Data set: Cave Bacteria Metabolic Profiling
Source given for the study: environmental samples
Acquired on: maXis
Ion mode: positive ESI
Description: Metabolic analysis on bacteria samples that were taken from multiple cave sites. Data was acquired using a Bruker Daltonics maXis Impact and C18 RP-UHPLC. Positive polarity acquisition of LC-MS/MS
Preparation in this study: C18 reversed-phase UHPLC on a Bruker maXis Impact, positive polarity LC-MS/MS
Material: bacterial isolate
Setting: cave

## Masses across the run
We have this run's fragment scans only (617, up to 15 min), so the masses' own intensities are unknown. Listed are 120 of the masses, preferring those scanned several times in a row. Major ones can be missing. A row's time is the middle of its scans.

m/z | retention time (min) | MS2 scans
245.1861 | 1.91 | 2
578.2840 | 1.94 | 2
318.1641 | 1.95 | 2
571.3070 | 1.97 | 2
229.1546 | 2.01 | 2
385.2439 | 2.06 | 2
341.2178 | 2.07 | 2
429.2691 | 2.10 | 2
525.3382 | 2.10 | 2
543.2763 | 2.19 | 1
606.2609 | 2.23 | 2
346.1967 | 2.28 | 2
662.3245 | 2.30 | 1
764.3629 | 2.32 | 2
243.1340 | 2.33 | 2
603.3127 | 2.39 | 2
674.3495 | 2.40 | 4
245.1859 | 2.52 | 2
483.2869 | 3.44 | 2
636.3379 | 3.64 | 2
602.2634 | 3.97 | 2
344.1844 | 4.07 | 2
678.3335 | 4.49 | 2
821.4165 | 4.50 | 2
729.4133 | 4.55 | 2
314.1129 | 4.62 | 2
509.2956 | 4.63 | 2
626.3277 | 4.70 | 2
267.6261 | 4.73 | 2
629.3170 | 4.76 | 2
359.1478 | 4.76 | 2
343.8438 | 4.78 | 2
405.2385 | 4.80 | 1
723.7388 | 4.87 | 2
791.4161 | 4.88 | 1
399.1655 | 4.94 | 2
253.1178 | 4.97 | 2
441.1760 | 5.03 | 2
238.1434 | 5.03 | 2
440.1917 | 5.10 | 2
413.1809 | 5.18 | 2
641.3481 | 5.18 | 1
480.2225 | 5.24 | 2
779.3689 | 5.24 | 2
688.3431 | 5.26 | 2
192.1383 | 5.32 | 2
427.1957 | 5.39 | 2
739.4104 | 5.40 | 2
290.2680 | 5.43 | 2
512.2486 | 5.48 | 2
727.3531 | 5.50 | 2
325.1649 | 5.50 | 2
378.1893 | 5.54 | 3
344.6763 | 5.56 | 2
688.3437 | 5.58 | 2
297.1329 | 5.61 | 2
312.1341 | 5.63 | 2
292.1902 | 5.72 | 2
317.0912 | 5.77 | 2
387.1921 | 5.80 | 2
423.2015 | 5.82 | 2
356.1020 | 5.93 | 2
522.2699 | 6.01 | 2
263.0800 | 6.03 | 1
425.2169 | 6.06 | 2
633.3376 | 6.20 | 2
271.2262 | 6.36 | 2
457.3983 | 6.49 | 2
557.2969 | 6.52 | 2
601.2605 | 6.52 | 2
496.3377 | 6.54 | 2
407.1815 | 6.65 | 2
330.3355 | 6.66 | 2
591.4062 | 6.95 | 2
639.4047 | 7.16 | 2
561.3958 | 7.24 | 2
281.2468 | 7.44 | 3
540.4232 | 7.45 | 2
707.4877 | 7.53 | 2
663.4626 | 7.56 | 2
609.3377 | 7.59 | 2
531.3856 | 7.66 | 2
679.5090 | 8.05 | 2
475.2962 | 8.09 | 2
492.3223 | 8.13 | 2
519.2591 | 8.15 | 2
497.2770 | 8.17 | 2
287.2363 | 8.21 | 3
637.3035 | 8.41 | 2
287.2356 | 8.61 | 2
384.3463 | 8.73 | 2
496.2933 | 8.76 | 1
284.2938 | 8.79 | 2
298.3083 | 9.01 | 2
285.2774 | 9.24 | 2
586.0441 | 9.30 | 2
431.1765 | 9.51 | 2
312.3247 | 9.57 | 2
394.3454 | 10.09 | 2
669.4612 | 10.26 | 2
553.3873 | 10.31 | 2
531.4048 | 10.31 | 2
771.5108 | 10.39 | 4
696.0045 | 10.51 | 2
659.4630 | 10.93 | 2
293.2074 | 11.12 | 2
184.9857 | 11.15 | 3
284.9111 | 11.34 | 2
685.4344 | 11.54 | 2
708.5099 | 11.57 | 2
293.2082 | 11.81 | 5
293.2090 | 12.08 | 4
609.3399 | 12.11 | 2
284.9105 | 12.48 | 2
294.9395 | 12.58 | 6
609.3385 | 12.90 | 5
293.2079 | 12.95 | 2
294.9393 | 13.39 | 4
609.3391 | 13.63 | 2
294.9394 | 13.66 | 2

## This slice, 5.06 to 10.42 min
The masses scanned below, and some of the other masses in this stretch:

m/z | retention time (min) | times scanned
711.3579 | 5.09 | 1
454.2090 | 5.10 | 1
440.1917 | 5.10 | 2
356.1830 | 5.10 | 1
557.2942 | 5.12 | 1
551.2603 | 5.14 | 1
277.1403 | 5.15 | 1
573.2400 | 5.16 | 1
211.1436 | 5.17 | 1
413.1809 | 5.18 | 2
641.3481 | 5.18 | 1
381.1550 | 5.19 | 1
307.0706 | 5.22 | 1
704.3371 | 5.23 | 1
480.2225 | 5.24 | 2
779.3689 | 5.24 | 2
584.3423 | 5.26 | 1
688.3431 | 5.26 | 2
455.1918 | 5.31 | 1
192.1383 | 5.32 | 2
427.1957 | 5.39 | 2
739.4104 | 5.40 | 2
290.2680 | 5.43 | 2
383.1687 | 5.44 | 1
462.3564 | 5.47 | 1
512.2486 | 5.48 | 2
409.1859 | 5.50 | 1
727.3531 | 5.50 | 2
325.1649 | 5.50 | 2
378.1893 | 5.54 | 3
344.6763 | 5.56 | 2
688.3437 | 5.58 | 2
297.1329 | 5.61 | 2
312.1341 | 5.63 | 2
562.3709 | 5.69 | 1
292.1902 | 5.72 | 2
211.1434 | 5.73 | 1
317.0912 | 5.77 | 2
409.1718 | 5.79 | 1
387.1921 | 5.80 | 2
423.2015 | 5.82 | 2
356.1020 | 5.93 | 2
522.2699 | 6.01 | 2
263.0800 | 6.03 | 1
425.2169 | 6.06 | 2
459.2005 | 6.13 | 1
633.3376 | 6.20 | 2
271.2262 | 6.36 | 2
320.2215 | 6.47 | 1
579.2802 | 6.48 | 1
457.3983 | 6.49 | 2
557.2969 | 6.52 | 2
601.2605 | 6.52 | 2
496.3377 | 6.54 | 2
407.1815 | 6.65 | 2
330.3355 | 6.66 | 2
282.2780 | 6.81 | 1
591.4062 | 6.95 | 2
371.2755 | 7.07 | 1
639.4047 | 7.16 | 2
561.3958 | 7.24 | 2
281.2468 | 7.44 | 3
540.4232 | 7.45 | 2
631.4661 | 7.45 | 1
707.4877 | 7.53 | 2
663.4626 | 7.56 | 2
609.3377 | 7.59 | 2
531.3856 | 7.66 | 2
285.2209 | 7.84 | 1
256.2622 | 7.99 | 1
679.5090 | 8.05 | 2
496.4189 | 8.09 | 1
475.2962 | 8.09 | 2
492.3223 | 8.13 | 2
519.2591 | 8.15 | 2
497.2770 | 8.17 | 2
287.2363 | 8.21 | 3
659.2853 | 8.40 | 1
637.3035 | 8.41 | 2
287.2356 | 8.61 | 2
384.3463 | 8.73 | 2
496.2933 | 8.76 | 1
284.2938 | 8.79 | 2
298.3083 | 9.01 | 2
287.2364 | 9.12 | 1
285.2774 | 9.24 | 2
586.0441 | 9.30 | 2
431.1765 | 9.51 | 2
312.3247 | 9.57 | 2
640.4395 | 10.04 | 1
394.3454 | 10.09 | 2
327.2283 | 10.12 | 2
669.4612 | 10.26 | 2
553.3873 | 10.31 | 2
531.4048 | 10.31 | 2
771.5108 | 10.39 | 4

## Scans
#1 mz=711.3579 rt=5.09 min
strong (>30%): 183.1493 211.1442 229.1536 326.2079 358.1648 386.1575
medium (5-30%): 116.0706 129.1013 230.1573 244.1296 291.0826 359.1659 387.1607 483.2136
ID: Fragments with one fitting formula: 116.0706 C5H10NO2+. No confident formula. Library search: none.

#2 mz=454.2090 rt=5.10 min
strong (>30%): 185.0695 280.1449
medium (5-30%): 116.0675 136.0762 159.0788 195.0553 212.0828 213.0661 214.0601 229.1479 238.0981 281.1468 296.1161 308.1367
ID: Ion formula probably C23H28N5O5+. Another ion of the same compound would help confirm this. Confidence 0.84.
Peaks:
  280.1449 C17H18N3O+ loss of C6H10N2O4
  238.0981 C14H12N3O+
  214.0601 C11H8N3O2+
  213.0661 C12H9N2O2+
  212.0828 C12H10N3O+
  195.0553 C12H7N2O+
  136.0762 C8H10NO+

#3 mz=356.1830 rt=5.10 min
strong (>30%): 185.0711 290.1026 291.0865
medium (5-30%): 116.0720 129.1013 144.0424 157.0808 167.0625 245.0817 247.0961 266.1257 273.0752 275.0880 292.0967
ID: Fragments with one fitting formula: 116.0720 C5H10NO2+. No confident formula. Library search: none.

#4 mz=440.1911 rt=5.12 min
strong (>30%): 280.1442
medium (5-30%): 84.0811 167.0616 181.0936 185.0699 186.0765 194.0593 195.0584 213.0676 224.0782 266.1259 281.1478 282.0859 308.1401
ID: Likely formula C22H25N5O5 ([M+H]+, ion C22H26N5O5+). This scan alone may not settle the call. Confidence 0.74.
Peaks:
  308.1401 C18H18N3O2+ loss of C4H8N2O3
  280.1442 C17H18N3O+ loss of C5H8N2O4
  224.0782 C8H10N5O3+
  194.0593 C13H8NO+
  185.0699 C11H9N2O+
  181.0936 C4H13N4O4+
  167.0616 C11H7N2+
  84.0811 C5H10N+
Chance of each structure for C22H25N5O5 [M+H]+:
  CC(C)CC(NC(=O)c1cc2c(cn1)[nH]c1ccccc12)C(=O)NC(CC(N)=O)C(=O)O (in silico) (0.13)
  not listed (0.87)

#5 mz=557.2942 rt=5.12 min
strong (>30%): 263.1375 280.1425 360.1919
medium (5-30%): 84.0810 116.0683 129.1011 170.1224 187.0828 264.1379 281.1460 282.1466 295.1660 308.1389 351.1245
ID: Fragments with one fitting formula: 84.0810 C5H10N+. No confident formula. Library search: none.

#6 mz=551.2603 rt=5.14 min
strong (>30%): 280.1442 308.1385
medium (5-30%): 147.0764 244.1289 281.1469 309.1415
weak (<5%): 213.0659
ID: Likely formula C28H34N6O6 ([M+H]+, ion C28H35N6O6+). Confidence 0.95. Likely class: Carboxylic acids and derivatives.
Peaks:
  280.1442 C17H18N3O+
  244.1289 C10H18N3O4+
  213.0659 C12H9N2O2+
  147.0764 C5H11N2O3+

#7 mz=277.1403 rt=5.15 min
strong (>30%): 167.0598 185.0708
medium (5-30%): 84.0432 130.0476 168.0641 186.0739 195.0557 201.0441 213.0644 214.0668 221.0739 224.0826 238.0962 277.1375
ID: Ion formula probably C14H22NaO4+. Another ion of the same compound would help confirm this. Some main peaks are unassigned, so the spectrum may be mixed.

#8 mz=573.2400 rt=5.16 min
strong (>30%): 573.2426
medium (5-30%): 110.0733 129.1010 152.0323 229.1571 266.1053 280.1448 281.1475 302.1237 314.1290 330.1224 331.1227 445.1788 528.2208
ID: Appears at about the same time as scan 6, and the two masses fit one molecule, C28H34N6O6, as [M+H]+ there and [M+Na]+ here. The ion is then C28H34N6NaO6+.
Peaks:
  573.2426 precursor
  528.2208 C27H31N5NaO5+ loss of CH3NO
  152.0323 C5H7NNaO3+

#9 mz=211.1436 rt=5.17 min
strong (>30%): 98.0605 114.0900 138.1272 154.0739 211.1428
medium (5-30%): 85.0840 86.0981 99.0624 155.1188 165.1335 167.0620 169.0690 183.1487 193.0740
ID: Tentatively Cyclo(proline-leucine), CC(C)CC1NC(=O)C2CCCN2C1=O or a related isomer (C11H18N2O2, [M+H]+). Confidence 0.57. Likely class: Carboxylic acids and derivatives.
Peaks:
  211.1428 precursor
  183.1487 C10H19N2O+ loss of CO
  155.1188 C8H15N2O+ loss of C3H4O
  138.1272 C9H16N+ loss of C2H3NO2
  114.0900 C6H12NO+ loss of C5H7NO
  98.0605 C5H8NO+ loss of C6H11NO
  86.0981 C5H12N+ loss of C6H7NO2

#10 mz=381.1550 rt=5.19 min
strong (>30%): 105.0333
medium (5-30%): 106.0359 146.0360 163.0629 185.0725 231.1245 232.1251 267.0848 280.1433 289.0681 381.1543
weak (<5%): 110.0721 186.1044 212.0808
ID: Tentative formulas, best first: C20H21N4O4+ 0.19. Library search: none.

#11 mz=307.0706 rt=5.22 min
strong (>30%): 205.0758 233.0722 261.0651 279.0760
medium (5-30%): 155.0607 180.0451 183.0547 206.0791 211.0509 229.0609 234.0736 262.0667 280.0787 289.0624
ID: Likely formula C17H10N2O4 ([M+H]+, ion C17H11N2O4+). Confidence 0.96. Likely class: Harmala alkaloids.
Peaks:
  289.0624 C17H9N2O3+ loss of H2O
  279.0760 C16H11N2O3+ loss of CO
  261.0651 C16H9N2O2+ loss of CH2O2
  233.0722 C15H9N2O+ loss of C2H2O3
  211.0509 C12H7N2O2+ loss of C5H4O2
  205.0758 C14H9N2+ loss of C3H2O4
  183.0547 C11H7N2O+ loss of C6H4O3
  155.0607 C10H7N2+ loss of C7H4O4
Chance of each structure for C17H10N2O4 [M+H]+:
  O=C(O)c1cc2c([nH]c3ccccc32)c(C(=O)c2ccco2)n1 (in silico) (0.14)
  O=Cc1ccc(-c2nc(C(=O)O)cc3c2[nH]c2ccccc23)o1 (in silico) (0.03)
  not listed (0.83)

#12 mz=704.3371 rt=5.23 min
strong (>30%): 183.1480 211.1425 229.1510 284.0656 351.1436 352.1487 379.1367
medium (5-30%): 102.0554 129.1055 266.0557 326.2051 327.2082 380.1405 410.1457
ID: Fragments with one fitting formula: 102.0554 C4H8NO2+. No confident formula. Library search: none.

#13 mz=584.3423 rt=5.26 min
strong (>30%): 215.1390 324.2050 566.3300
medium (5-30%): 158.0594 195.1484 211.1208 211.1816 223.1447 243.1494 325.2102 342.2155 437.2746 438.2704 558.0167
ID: Neutral losses: H2O to 566.3300. No confident formula. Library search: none.

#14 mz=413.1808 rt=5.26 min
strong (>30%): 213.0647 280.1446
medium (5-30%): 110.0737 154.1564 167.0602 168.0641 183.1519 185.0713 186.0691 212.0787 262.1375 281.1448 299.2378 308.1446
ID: Likely formula C21H24N4O5 ([M+H]+, ion C21H25N4O5+). This scan alone may not settle the call. Confidence 0.73.
Peaks:
  280.1446 C17H18N3O+ loss of C4H7NO4
  213.0647 C12H9N2O2+
  185.0713 C11H9N2O+
  167.0602 C11H7N2+

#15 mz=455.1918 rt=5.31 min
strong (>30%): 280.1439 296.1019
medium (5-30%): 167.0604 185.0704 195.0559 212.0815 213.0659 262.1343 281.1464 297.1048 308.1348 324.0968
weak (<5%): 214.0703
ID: Ion formula probably C23H27N4O6+. Confidence 0.53.
Peaks:
  324.0968 C17H14N3O4+ loss of C6H13NO2
  296.1019 C16H14N3O3+ loss of C7H13NO3
  280.1439 C17H18N3O+ loss of C6H9NO5
  262.1343 C17H16N3+ loss of C6H11NO6
  213.0659 C12H9N2O2+
  212.0815 C12H10N3O+
  195.0559 C12H7N2O+
  185.0704 C11H9N2O+
  167.0604 C11H7N2+

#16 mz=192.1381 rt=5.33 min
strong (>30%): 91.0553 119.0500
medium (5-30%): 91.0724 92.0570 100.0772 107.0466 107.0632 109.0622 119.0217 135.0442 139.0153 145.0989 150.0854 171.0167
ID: [M+H]+ of C12H17NO; best candidate, uncertain: DEET, CCN(CC)C(=O)c1cccc(C)c1. Confidence 0.57. Likely class: Benzene and substituted derivatives.
Peaks:
  119.0500 C8H7O+ loss of C4H11N
  100.0772 C5H10NO+ loss of C7H8
  91.0553 C7H7+ loss of C5H11NO
Chance of each structure for C12H17NO [M+H]+:
  DEET, CCN(CC)C(=O)c1cccc(C)c1 (0.57)
  not listed (0.43)

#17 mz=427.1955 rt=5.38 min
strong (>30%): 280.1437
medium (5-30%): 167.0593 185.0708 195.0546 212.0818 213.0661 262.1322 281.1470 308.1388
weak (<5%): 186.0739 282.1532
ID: Tentatively CCC(C)C(NC(=O)c1cc2c(cn1)[nH]c1ccccc12)C(=O)NC(C(=O)O)C(C)O or a related isomer (C22H26N4O5, [M+H]+). Confidence 0.50. Likely class: Carboxylic acids and derivatives.
Peaks:
  308.1388 C18H18N3O2+ loss of C4H9NO3
  280.1437 C17H18N3O+ loss of C5H9NO4
  262.1322 C17H16N3+ loss of C5H11NO5
  213.0661 C12H9N2O2+
  212.0818 C12H10N3O+
  195.0546 C12H7N2O+
  185.0708 C11H9N2O+
  167.0593 C11H7N2+

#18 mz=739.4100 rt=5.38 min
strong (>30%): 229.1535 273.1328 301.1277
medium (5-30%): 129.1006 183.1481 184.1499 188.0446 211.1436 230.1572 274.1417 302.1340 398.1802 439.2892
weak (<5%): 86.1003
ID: Likely formula C37H54N8O8 ([M+H]+, ion C37H55N8O8+). Confidence 0.80.
Peaks:
  188.0446 C9H6N3O2+

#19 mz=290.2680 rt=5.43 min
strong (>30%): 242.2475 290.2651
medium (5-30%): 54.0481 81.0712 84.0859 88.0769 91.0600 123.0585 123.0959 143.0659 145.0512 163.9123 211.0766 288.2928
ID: Ion formula probably C16H36NO3+. This scan alone may not settle the call. Some main peaks are unassigned, so the spectrum may be mixed.

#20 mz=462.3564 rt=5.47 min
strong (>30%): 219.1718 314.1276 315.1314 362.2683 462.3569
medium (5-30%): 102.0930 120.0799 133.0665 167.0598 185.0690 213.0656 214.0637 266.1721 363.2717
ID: Fragments with one fitting formula: 102.0930 C5H12NO+. No confident formula. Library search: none.

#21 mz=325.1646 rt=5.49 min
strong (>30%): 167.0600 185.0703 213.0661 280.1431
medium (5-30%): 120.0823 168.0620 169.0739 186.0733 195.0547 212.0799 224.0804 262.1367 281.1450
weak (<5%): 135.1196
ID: Likely formula C18H20N4O2 ([M+H]+, ion C18H21N4O2+). Confidence 0.83.
Peaks:
  280.1431 C17H18N3O+ loss of CH3NO
  262.1367 C17H16N3+ loss of CH5NO2
  224.0804 C13H10N3O+ loss of C5H11NO
  213.0661 C12H9N2O2+ loss of C6H12N2
  212.0799 C12H10N3O+ loss of C6H11NO
  195.0547 C12H7N2O+ loss of C6H14N2O
  185.0703 C11H9N2O+ loss of C7H12N2O
  169.0739 C6H9N4O2+ loss of C12H12
  167.0600 C11H7N2+ loss of C7H14N2O2
  120.0823 C8H10N+

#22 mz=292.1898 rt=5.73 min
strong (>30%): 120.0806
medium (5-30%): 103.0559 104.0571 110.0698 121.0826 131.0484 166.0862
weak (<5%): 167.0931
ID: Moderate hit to Phe-C8:0, CCCCCCCC(=O)NC(Cc1ccccc1)C(=O)O; C17H25NO3 as [M+H]+. The formula is firmer than the structure.
Peaks:
  166.0862 C9H12NO2+ loss of C8H14O
  131.0484 C9H7O+ loss of C8H19NO2
  120.0806 C8H10N+ loss of C9H16O3
  103.0559 C8H7+ loss of C9H19NO3

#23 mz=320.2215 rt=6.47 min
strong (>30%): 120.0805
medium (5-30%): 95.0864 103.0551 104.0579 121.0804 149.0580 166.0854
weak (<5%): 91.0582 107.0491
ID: Level 3: C19H29NO3 | [M+H]+ | Phe-C10:0 or isomer | c1cccc(CC(NC(=O)CCCCCCCCC)C(=O)O)c1.
Peaks:
  166.0854 C9H12NO2+ loss of C10H18O
  149.0580 C9H9O2+ loss of C10H21NO
  120.0805 C8H10N+
  107.0491 C7H7O+
  103.0551 C8H7+
  95.0864 C7H11+

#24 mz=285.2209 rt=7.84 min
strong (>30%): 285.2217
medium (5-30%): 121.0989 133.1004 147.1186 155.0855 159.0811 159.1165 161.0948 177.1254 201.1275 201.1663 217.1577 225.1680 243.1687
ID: Ion formula probably C20H29O+. Confidence 0.84.
Peaks:
  285.2217 precursor
  217.1577 C15H21O+ loss of C5H8
  201.1663 C15H21+ loss of C5H8O
  201.1275 C14H17O+ loss of C6H12
  177.1254 C12H17O+ loss of C8H12
  161.0948 C11H13O+ loss of C9H16
  159.1165 C12H15+ loss of C8H14O
  159.0811 C11H11O+ loss of C9H18
  155.0855 C12H11+ loss of C8H18O
  147.1186 C11H15+ loss of C9H14O
  133.1004 C10H13+ loss of C10H16O

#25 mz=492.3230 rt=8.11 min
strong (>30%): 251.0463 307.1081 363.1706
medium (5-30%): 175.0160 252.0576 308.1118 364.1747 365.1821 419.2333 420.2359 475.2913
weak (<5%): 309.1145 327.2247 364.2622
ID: [M+NH4]+ of C28H43O4P; best candidate, uncertain: bis(2,4-ditert-butylphenyl) hydrogen phosphate, CC(C)(C)c1ccc(OP(=O)(O)Oc2ccc(C(C)(C)C)cc2C(C)(C)C)c(C(C)(C)C)c1. Confidence 0.60. Likely class: Organic phosphoric acids and derivatives.
Peaks:
  419.2333 C24H36O4P+ loss of C4H11N
  363.1706 C20H28O4P+ loss of C8H19N
  307.1081 C16H20O4P+ loss of C12H27N
  251.0463 C12H12O4P+
Chance of each structure for C28H43O4P [M+NH4]+:
  bis(2,4-ditert-butylphenyl) hydrogen phosphate, CC(C)(C)c1ccc(OP(=O)(O)Oc2ccc(C(C)(C)C)cc2C(C)(C)C)c(C(C)(C)C)c1 (0.60)
  bis(2,6-ditert-butylphenyl) hydrogen phosphate, CC(C)(C)c1cccc(C(C)(C)C)c1OP(=O)(O)Oc1c(C(C)(C)C)cccc1C(C)(C)C (0.04)
  bis(3,5-ditert-butylphenyl) hydrogen phosphate, CC(C)(C)c1cc(OP(=O)(O)Oc2cc(C(C)(C)C)cc(C(C)(C)C)c2)cc(C(C)(C)C)c1 (0.03)
  not listed (0.33)

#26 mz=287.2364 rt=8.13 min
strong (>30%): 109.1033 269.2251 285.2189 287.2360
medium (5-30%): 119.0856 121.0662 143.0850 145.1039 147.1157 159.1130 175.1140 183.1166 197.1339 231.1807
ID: Ion formula C20H31O+; adduct and structure open. Confidence 0.97.
Peaks:
  287.2360 precursor
  269.2251 C20H29+ loss of H2O
  147.1157 C11H15+ loss of C9H16O
  143.0850 C11H11+ loss of C9H20O
  121.0662 C8H9O+ loss of C12H22
  119.0856 C9H11+ loss of C11H20O

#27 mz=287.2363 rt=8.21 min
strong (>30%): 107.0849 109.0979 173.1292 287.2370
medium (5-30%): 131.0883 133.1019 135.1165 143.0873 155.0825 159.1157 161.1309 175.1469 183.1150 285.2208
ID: Ion formula C20H31O+; adduct and structure open. Confidence 1.00.
Peaks:
  287.2370 precursor
  175.1469 C13H19+ loss of C7H12O
  161.1309 C12H17+ loss of C8H14O
  159.1157 C12H15+ loss of C8H16O
  143.0873 C11H11+ loss of C9H20O
  135.1165 C10H15+ loss of C10H16O
  133.1019 C10H13+ loss of C10H18O
  107.0849 C8H11+ loss of C12H20O
Chance of each structure for C20H30O [M+H]+:
  CC(C=CC1=C(C)CCCC1(C)C)=CC=CC=C(C)CO (0.11)
  CC=C(C)C=CC=C(C)C=CC1=C(C)CCCC1(C)CO (0.06)
  not listed (0.83)

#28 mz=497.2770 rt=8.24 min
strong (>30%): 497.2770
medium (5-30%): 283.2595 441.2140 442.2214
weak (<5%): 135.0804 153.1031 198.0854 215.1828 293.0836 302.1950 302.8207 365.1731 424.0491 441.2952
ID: Appears at about the same time as scan 25, and together they fit one molecule, C28H43O4P, as [M+NH4]+ there and [M+Na]+ here. So this ion is probably C28H43NaO4P+.

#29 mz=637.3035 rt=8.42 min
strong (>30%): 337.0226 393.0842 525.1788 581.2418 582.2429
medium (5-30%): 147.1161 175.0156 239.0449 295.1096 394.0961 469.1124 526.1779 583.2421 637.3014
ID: Ion formula probably C33H51O8P2+. Confidence 0.58.
Peaks:
  637.3014 precursor
  581.2418 C29H43O8P2+ loss of C4H8
  525.1788 C25H35O8P2+ loss of C8H16
  469.1124 C21H27O8P2+ loss of C12H24
  393.0842 C15H23O8P2+
  175.0156 C6H8O4P+
  147.1161 C11H15+
Chance of each structure for C33H50O8P2 [M+H]+:
  CC(C)(C)c1ccc(OP2(=O)OCC3(CO2)COP(=O)(Oc2ccc(C(C)(C)C)cc2C(C)(C)C)OC3)c(C(C)(C)C)c1 (0.47)
  not listed (0.53)

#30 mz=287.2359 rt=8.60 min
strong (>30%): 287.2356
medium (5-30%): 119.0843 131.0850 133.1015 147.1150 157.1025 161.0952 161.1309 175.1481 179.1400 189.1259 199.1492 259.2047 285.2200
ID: Ion formula probably C20H31O+. Confidence 0.86.
Peaks:
  287.2356 precursor
  259.2047 C18H27O+ loss of C2H4
  199.1492 C15H19+ loss of C5H12O
  189.1259 C13H17O+ loss of C7H14
  175.1481 C13H19+ loss of C7H12O
  161.1309 C12H17+ loss of C8H14O
  161.0952 C11H13O+ loss of C9H18
  157.1025 C12H13+ loss of C8H18O
  147.1150 C11H15+ loss of C9H16O
  133.1015 C10H13+ loss of C10H18O
  131.0850 C10H11+ loss of C10H20O
  119.0843 C9H11+ loss of C11H20O
Chance of each structure for C20H30O [M+H]+:
  icosa-2,4,6,8,10-pentaenal, CCCCCCCCCC=CC=CC=CC=CC=CC=O (0.05)
  not listed (0.95)

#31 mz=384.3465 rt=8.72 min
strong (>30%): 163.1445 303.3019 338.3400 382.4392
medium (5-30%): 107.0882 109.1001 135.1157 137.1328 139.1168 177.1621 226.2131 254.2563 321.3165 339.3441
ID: Ion formula probably C23H46NO3+. Some main peaks are unassigned, so the spectrum may be mixed.

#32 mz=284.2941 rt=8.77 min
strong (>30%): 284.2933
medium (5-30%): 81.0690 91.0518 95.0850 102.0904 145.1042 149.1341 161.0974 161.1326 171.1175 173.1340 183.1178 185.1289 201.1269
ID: Ion formula probably C18H38NO+. This scan alone may not settle the call.

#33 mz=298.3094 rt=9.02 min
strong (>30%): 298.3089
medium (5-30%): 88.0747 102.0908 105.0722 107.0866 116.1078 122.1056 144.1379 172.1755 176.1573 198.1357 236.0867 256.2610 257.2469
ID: Ion formula probably C19H40NO+.

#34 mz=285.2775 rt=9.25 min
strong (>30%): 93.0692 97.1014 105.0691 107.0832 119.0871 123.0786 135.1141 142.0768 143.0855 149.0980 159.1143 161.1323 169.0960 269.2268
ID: Ion formula probably C18H37O2+. This scan alone may not settle the call. Some main peaks are unassigned, so the spectrum may be mixed.

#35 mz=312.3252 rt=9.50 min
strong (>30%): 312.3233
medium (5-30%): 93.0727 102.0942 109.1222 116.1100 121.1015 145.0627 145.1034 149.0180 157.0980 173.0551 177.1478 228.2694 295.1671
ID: Ion formula probably C20H42NO+. This scan alone may not settle the call.

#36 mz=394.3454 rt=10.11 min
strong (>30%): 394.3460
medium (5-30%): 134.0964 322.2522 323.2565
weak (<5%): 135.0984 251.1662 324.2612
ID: [M+H]+ of C28H43N; best candidate, uncertain: DODPA, CC(C)(C)CC(C)(C)c1ccc(Nc2ccc(C(C)(C)CC(C)(C)C)cc2)cc1. Confidence 0.70. Likely class: Benzene and substituted derivatives.
Peaks:
  394.3460 precursor
  322.2522 C23H32N+ loss of C5H12
  134.0964 C9H12N+
Chance of each structure for C28H43N [M+H]+:
  DODPA, CC(C)(C)CC(C)(C)c1ccc(Nc2ccc(C(C)(C)CC(C)(C)C)cc2)cc1 (0.70)
  CCCCCC(C)(C)c1ccc(Nc2ccc(C(C)(C)CCCCC)cc2)cc1 (0.12)
  CCC(C)(C)C(C)(C)c1ccc(Nc2ccc(C(C)(C)C(C)(C)CC)cc2)cc1 (0.04)
  not listed (0.14)

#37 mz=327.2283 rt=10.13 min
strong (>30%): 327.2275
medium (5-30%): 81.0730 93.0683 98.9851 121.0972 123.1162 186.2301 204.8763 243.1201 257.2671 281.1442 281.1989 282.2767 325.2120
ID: Ion formula probably C20H32NaO2+. Another ion of the same compound would help confirm this.

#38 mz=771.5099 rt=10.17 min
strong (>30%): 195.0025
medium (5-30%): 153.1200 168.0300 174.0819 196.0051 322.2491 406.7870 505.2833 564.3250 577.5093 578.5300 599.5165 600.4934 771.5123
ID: Ion formula probably C40H77NaO10P+. Confidence 0.60.
Peaks:
  771.5123 precursor
  195.0025 C3H9NaO6P+

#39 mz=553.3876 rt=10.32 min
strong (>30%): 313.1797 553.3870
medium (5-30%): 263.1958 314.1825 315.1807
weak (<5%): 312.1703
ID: Ion formula probably C30H58NaO5S+. Confidence 0.71.
Peaks:
  553.3870 precursor
  263.1958 C15H28NaO2+
Chance of each structure for C30H58O5S [M+Na]+:
  Didodecyl 3,3'-sulphinylbispropionate, CCCCCCCCCCCCOC(=O)CC[S+]([O-])CCC(=O)OCCCCCCCCCCCC (0.37)
  not listed (0.63)

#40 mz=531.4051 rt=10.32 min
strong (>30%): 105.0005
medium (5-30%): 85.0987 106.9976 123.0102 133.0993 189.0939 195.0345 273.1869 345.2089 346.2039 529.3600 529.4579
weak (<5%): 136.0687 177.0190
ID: Likely formula C30H58O5S ([M+H]+, ion C30H59O5S+). Confidence 0.73. Likely class: Carboxylic acids and derivatives.
Peaks:
  345.2089 C18H33O4S+ loss of C12H26O
  195.0345 C6H11O5S+
  189.0939 C9H17O2S+
  123.0102 C3H7O3S+
  106.9976 C2H3O5+
  105.0005 C3H5O2S+
Chance of each structure for C30H58O5S [M+H]+:
  Didodecyl 3,3'-sulphinylbispropionate, CCCCCCCCCCCCOC(=O)CC[S+]([O-])CCC(=O)OCCCCCCCCCCCC (0.20)
  CCCCCCCCCCCCOC(=O)CCSCCC(=O)OCCCCCCC(O)CCCCC (0.03)
  not listed (0.77)

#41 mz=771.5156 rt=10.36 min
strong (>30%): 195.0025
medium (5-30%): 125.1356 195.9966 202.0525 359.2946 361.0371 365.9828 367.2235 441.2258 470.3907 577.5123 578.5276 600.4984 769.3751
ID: Likely formula C40H77O10P ([M+Na]+, ion C40H77NaO10P+). Confidence 0.75. Likely class: Glycerophospholipids.
Peaks:
  195.0025 C3H9NaO6P+

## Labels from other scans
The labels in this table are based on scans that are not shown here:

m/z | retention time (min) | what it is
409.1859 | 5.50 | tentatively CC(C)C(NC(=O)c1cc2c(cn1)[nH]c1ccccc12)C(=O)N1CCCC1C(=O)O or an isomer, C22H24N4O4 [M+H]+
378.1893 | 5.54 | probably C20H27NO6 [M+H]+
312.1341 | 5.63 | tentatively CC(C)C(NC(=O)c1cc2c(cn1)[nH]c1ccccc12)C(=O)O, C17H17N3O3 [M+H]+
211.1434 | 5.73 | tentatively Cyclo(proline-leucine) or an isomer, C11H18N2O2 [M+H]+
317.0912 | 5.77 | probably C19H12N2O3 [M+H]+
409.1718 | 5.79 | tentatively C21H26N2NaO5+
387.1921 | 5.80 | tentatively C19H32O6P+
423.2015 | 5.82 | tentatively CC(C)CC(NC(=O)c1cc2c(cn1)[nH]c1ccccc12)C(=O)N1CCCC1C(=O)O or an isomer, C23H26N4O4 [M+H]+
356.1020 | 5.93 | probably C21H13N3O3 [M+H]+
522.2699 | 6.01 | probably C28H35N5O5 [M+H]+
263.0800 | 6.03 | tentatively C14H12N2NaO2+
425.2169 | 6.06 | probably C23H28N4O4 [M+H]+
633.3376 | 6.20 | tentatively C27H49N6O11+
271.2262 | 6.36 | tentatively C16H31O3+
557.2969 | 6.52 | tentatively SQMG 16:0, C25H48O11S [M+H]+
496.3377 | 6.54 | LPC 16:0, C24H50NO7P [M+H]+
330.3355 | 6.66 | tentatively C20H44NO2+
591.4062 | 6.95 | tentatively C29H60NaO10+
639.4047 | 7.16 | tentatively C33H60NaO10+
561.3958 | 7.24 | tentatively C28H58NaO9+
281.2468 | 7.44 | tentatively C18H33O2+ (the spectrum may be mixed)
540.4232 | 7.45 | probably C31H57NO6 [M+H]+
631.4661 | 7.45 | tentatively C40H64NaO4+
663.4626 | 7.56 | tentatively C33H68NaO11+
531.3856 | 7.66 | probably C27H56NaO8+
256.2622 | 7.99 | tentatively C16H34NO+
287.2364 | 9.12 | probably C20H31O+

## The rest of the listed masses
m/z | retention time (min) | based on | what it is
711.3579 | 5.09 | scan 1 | no label
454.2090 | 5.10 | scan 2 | tentatively C23H28N5O5+
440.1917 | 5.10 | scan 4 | probably C22H25N5O5 [M+H]+
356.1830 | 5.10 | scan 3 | no label
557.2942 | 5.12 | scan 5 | no label
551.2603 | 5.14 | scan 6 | probably C28H34N6O6 [M+H]+
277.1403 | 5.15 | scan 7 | tentatively C14H22NaO4+ (the spectrum may be mixed)
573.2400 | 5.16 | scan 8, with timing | probably [M+Na]+ of the molecule that gives 551.2603 (C28H34N6O6)
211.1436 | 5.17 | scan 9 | tentatively Cyclo(proline-leucine) or an isomer, C11H18N2O2 [M+H]+
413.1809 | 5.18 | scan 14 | probably C21H24N4O5 [M+H]+
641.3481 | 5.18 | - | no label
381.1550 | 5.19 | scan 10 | no label
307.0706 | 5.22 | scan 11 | probably C17H10N2O4 [M+H]+
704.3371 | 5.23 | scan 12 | no label
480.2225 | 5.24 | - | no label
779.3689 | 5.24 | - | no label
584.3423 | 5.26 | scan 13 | no label
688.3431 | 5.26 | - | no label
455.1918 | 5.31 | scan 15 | tentatively C23H27N4O6+
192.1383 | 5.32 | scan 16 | tentatively DEET, C12H17NO [M+H]+
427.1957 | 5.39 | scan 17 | tentatively CCC(C)C(NC(=O)c1cc2c(cn1)[nH]c1ccccc12)C(=O)NC(C(=O)O)C(C)O or an isomer, C22H26N4O5 [M+H]+
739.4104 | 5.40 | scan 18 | probably C37H54N8O8 [M+H]+
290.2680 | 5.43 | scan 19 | tentatively C16H36NO3+ (the spectrum may be mixed)
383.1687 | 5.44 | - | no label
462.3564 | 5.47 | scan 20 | no label
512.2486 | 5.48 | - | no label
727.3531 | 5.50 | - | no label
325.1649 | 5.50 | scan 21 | probably C18H20N4O2 [M+H]+
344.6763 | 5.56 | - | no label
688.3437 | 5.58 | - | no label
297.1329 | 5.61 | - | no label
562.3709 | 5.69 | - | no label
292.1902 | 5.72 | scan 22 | tentatively Phe-C8:0 or an isomer, C17H25NO3 [M+H]+
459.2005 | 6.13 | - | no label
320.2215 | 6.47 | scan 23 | tentatively Phe-C10:0 or an isomer, C19H29NO3 [M+H]+
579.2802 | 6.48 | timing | probably [M+Na]+ of the molecule that gives 557.2969 (tentatively SQMG 16:0)
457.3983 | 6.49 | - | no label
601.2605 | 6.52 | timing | probably [M+2Na-H]+ of the molecule that gives 557.2969 (tentatively SQMG 16:0)
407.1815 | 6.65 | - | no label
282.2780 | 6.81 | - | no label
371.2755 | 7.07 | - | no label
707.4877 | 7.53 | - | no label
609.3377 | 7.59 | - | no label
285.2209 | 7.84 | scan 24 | tentatively C20H29O+
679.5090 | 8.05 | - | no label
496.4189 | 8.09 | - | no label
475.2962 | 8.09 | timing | probably [M+H]+ of the molecule that gives 492.3223 (C28H43O4P), usually a lab contaminant
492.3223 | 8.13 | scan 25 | tentatively bis(2,4-ditert-butylphenyl) hydrogen phosphate, C28H43O4P [M+NH4]+, usually a lab contaminant
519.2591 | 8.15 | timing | probably [M+2Na-H]+ of the molecule that gives 492.3223 (C28H43O4P), usually a lab contaminant
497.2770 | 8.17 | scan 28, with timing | probably [M+Na]+ of the molecule that gives 492.3223 (C28H43O4P), usually a lab contaminant
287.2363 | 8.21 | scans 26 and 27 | C20H31O+
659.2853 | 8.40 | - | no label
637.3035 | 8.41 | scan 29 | tentatively C33H51O8P2+
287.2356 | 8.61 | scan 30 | tentatively C20H31O+
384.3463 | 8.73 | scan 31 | tentatively C23H46NO3+ (the spectrum may be mixed)
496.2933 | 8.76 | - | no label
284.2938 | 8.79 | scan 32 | tentatively C18H38NO+
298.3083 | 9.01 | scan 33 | tentatively C19H40NO+
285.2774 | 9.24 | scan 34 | tentatively C18H37O2+ (the spectrum may be mixed)
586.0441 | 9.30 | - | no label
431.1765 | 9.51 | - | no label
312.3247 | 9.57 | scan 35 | tentatively C20H42NO+
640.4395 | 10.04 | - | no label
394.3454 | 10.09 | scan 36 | tentatively DODPA, C28H43N [M+H]+, usually a lab contaminant
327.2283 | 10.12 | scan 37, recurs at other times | tentatively C20H32NaO2+ (perhaps background, or a peak's tail)
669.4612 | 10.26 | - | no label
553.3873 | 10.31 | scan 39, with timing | probably [M+Na]+ of the molecule that gives 531.4048 (C30H58O5S)
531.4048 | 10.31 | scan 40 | probably C30H58O5S [M+H]+
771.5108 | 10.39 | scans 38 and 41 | probably C40H77O10P [M+Na]+

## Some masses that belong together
- At 5.14 min, 2 masses probably come from one molecule, C28H34N6O6: 551.2603 [M+H]+ and 573.2400 [M+Na]+.
- At 6.52 min, 3 masses probably come from one molecule, tentatively SQMG 16:0 (C25H48O11S): 557.2969 [M+H]+, 579.2802 [M+Na]+ and 601.2605 [M+2Na-H]+.
- At 8.13 min, 4 masses probably come from one molecule, tentatively bis(2,4-ditert-butylphenyl) hydrogen phosphate (C28H43O4P), usually a lab contaminant: 492.3223 [M+NH4]+, 475.2962 [M+H]+, 497.2770 [M+Na]+ and 519.2591 [M+2Na-H]+.
- At 10.31 min, 2 masses probably come from one molecule, C30H58O5S: 531.4048 [M+H]+ and 553.3873 [M+Na]+.